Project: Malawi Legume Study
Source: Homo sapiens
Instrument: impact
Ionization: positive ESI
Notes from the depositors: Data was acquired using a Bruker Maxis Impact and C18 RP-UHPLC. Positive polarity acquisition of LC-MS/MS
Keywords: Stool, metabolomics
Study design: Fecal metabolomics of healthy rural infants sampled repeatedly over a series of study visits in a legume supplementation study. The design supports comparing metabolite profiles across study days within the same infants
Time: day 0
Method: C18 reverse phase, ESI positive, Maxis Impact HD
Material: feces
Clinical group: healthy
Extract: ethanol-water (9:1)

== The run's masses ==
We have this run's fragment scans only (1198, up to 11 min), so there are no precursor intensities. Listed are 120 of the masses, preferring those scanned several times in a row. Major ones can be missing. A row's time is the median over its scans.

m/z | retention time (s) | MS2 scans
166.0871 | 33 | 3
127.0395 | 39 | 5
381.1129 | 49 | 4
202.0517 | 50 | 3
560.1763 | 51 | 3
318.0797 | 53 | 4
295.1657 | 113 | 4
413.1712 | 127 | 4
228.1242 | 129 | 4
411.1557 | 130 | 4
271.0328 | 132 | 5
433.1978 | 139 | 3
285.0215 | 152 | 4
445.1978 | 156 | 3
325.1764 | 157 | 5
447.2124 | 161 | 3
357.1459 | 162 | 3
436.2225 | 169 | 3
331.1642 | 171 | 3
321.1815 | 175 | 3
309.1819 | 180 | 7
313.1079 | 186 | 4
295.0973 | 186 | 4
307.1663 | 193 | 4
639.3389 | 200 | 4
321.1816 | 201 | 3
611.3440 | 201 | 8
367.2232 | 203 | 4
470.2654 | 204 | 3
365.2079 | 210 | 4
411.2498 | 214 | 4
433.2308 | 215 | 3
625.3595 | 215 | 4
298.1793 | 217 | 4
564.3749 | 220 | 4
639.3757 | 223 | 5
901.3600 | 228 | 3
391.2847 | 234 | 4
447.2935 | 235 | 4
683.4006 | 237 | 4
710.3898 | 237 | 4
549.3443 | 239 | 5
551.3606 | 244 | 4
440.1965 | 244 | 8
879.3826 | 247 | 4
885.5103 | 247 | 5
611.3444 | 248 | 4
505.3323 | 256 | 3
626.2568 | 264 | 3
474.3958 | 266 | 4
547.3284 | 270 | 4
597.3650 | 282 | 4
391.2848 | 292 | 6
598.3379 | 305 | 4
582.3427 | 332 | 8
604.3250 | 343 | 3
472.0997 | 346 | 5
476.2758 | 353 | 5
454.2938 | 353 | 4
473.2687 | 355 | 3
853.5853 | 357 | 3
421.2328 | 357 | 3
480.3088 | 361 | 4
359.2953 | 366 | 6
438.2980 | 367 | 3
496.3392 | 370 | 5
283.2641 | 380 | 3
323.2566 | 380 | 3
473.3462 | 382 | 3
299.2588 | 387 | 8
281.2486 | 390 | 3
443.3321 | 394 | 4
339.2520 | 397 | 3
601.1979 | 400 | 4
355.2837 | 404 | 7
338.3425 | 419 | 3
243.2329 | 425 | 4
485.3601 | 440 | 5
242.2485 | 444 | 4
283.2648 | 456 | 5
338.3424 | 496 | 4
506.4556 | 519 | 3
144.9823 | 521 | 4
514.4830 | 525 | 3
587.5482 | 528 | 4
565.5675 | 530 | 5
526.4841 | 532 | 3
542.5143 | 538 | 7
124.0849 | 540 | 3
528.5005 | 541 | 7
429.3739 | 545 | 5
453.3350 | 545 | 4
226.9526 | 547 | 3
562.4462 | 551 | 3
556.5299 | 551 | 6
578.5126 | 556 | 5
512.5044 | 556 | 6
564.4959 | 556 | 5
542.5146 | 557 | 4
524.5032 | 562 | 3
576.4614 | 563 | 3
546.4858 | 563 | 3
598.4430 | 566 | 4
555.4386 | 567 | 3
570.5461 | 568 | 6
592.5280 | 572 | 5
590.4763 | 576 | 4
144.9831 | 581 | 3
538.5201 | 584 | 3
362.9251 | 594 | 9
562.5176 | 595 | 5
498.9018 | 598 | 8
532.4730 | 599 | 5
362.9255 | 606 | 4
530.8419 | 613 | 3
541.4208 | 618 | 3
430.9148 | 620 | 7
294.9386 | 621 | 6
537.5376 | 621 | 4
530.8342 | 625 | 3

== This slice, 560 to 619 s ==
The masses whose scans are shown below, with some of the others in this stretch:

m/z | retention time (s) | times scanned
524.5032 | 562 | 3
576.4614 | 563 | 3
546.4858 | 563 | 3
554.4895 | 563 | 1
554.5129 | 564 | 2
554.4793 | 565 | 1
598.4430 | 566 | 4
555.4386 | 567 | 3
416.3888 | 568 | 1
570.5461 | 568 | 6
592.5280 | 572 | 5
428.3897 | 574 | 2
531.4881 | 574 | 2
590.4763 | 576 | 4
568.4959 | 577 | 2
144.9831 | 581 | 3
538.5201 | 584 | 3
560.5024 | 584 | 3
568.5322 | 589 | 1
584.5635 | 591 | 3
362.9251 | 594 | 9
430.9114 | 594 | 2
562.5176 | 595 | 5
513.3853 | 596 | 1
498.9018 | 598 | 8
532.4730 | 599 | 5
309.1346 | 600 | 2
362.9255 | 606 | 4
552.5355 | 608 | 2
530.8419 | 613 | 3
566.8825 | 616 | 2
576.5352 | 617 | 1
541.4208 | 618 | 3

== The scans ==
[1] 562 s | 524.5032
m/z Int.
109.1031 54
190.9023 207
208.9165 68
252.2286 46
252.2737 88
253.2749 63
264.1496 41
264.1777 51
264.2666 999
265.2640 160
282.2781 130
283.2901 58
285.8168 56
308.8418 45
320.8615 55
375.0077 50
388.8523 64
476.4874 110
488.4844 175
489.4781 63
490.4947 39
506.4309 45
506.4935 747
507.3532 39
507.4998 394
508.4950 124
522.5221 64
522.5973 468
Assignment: [M+H]+ of Cer 18:1;O2/15:0, C33H65NO3 (rule-based lipid annotation).
Peaks: 264.2666: C18H34N+ | 282.2781: C18H36NO+ | 488.4844: C33H62NO+ (loss of 2 H2O) | 506.4935: C33H64NO2+ (loss of H2O)

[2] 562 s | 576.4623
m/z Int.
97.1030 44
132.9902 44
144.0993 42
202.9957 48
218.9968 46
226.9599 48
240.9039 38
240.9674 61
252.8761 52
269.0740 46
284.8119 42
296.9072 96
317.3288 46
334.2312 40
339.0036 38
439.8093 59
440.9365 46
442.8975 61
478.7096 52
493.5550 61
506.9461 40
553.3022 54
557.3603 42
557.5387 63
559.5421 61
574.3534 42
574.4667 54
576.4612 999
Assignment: Ion formula C33H63NNaO5+; adduct and structure open. Another ion of the same compound would help confirm this.

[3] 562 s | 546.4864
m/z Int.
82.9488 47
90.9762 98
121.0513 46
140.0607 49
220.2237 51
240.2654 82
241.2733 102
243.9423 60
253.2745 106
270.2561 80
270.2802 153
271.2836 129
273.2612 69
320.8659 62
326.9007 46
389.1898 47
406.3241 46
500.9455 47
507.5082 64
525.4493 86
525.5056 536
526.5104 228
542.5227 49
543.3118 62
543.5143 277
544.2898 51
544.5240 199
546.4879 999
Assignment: Comes out with scan 1, and together they fit one molecule, C33H65NO3, as [M+H]+ there and [M+Na]+ here. The ion is then C33H65NNaO3+.

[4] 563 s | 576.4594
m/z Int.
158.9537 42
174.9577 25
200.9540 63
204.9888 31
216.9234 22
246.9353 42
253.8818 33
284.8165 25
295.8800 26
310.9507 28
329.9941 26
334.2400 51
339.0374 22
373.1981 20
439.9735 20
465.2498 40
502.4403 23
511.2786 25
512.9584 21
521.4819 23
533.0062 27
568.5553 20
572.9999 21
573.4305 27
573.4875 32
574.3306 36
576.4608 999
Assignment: Ion formula C33H63NNaO5+; adduct and structure open. Another ion of the same compound would help confirm this.

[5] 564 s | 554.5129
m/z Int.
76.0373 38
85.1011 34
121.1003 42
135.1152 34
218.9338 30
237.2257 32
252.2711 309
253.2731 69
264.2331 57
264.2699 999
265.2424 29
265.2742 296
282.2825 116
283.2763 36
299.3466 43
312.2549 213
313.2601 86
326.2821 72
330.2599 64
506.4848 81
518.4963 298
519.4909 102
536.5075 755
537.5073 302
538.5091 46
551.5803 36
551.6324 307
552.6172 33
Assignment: Likely formula C34H67NO4 ([M+H]+, ion C34H68NO4+). A better scan would help confirm this.
Peaks: 121.1003: C9H13+ | 264.2331: C17H30NO+ | 264.2699: C18H34N+ | 312.2549: C18H34NO3+ | 518.4963: C34H64NO2+ (loss of 2 H2O) | 536.5075: C34H66NO3+ (loss of H2O)

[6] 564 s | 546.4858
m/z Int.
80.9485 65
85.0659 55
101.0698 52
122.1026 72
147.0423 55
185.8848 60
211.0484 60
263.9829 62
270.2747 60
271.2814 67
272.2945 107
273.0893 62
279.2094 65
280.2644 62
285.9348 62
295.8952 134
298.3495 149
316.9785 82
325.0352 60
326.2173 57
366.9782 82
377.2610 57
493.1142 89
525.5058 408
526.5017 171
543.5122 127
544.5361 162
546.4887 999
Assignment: Appears at about the same time as scan 1, and together they fit one molecule, C33H65NO3, as [M+H]+ there and [M+Na]+ here. That would make the ion C33H65NNaO3+.

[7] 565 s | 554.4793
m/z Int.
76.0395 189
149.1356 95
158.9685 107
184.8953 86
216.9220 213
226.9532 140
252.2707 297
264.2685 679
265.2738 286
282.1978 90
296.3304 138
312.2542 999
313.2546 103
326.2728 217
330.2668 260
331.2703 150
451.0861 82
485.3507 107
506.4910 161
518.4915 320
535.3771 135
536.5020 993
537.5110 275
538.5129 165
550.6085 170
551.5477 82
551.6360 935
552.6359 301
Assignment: [M+H]+ of C33H63NO5; a weak lead is CC(C)CCCCCCCCCCCC(=O)OC(CCCCCCCCCCC(C)C)CC(=O)NCC(=O)O or something close to it. Much of the strong signal is not assigned to this ion.

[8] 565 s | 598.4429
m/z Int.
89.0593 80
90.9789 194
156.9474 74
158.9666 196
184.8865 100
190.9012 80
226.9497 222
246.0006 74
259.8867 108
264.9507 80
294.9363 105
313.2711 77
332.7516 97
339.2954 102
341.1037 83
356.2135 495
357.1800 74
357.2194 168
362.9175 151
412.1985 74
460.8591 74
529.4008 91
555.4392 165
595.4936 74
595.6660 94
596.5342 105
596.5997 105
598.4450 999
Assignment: Comes out with scan 7, and together they fit one molecule, C33H63NO5, as [M+H]+ there and [M+2Na-H]+ here. Without that clue: Precursor loses HNCO to 555.4392. By mass alone: 89.0593 C4H9O2+.

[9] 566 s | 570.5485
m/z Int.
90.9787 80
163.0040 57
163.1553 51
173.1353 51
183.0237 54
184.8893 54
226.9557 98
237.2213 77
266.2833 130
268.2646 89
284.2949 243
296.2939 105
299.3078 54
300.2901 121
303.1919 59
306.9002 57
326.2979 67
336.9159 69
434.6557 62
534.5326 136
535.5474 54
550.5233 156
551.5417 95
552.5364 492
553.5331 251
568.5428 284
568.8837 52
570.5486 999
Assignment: Likely formula C35H71NO4 ([M+H]+, ion C35H72NO4+).

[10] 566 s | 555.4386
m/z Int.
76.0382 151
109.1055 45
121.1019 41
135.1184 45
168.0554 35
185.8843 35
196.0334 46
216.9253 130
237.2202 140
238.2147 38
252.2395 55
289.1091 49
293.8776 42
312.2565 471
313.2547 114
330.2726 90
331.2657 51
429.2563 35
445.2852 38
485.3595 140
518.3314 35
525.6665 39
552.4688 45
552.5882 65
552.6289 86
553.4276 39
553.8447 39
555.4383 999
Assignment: By mass alone: 121.1019 C9H13+, 76.0382 C2H6NO2+.

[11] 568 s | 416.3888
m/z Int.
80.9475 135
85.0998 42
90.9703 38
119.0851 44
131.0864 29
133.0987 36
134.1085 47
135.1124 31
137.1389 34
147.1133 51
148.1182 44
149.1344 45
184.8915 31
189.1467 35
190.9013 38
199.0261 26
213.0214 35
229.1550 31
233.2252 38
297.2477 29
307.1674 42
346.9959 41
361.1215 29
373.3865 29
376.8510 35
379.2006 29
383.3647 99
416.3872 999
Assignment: Best ion formula, uncertain: C28H50NO+.

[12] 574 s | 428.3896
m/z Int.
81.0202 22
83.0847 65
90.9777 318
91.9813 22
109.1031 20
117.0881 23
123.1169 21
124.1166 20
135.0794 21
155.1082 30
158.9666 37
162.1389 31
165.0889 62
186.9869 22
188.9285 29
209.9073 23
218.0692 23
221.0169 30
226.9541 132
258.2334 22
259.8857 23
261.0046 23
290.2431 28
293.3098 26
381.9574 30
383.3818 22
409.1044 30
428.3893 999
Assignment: By mass alone: 123.1169 C9H15+, 83.0847 C6H11+.

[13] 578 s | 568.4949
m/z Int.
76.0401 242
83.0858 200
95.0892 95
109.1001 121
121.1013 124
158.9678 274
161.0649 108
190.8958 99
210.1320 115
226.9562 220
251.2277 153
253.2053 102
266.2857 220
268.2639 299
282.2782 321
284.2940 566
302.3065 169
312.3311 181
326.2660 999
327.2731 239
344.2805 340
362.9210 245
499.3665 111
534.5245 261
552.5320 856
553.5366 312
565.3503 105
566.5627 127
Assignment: Best ion formula, uncertain: C34H66NO5+.

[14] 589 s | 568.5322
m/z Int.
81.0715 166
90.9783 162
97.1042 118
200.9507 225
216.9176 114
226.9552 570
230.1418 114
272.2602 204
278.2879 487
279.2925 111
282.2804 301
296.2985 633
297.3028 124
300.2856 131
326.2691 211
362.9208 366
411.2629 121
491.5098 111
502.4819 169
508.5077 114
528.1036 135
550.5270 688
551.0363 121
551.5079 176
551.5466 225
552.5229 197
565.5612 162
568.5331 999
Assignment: Best ion formula, uncertain: C35H70NO4+. Much of the strong signal is not assigned to this ion.

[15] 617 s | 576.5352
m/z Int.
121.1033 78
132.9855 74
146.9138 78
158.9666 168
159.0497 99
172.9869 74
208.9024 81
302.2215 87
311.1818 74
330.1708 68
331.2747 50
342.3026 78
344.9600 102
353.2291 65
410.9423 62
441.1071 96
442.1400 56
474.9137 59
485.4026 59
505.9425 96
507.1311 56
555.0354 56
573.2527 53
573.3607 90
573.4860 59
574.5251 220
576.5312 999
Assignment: Best ion formula, uncertain: C35H71NNaO3+. Another ion of the same compound would help confirm this.

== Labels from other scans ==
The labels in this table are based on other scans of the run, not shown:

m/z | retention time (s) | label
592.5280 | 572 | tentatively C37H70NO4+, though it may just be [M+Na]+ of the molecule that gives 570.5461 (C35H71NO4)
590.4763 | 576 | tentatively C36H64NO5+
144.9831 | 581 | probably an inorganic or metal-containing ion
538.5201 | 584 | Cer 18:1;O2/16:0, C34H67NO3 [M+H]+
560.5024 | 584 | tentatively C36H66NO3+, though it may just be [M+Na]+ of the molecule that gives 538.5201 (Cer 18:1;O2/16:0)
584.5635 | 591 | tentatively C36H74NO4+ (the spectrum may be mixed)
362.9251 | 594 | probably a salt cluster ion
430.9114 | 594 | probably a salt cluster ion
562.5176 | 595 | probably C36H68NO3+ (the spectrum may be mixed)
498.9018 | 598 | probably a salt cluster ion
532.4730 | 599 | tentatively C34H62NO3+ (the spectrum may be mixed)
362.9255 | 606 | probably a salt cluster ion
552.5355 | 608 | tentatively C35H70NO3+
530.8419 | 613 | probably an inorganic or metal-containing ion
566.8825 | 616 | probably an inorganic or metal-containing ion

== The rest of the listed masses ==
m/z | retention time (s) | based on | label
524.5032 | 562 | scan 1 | Cer 18:1;O2/15:0, C33H65NO3 [M+H]+
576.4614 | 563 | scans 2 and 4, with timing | probably [M+Na]+ of the molecule that gives 554.4793 (C33H63NO5)
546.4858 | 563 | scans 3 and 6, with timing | probably [M+Na]+ of the molecule that gives 524.5032 (Cer 18:1;O2/15:0)
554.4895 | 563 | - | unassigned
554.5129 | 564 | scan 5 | probably C34H67NO4 [M+H]+
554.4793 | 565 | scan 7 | tentatively CC(C)CCCCCCCCCCCC(=O)OC(CCCCCCCCCCC(C)C)CC(=O)NCC(=O)O or an isomer, C33H63NO5 [M+H]+ (the spectrum may be mixed)
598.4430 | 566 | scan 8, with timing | probably [M+2Na-H]+ of the molecule that gives 554.4793 (C33H63NO5)
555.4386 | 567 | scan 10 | unassigned
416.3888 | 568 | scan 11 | tentatively C28H50NO+
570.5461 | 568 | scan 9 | probably C35H71NO4 [M+H]+
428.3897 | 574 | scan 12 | unassigned
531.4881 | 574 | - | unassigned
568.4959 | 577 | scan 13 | tentatively C34H66NO5+
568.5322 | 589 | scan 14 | tentatively C35H70NO4+ (the spectrum may be mixed)
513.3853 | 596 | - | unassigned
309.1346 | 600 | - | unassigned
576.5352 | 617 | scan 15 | tentatively C35H71NNaO3+
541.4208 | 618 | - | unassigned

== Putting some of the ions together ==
- At 562 s, 2 masses probably come from one molecule, Cer 18:1;O2/15:0 (C33H65NO3): 524.5032 [M+H]+ and 546.4858 [M+Na]+.
- At 565 s, 3 masses probably come from one molecule, tentatively CC(C)CCCCCCCCCCCC(=O)OC(CCCCCCCCCCC(C)C)CC(=O)NCC(=O)O or an isomer (C33H63NO5): 554.4793 [M+H]+, 576.4614 [M+Na]+ and 598.4430 [M+2Na-H]+.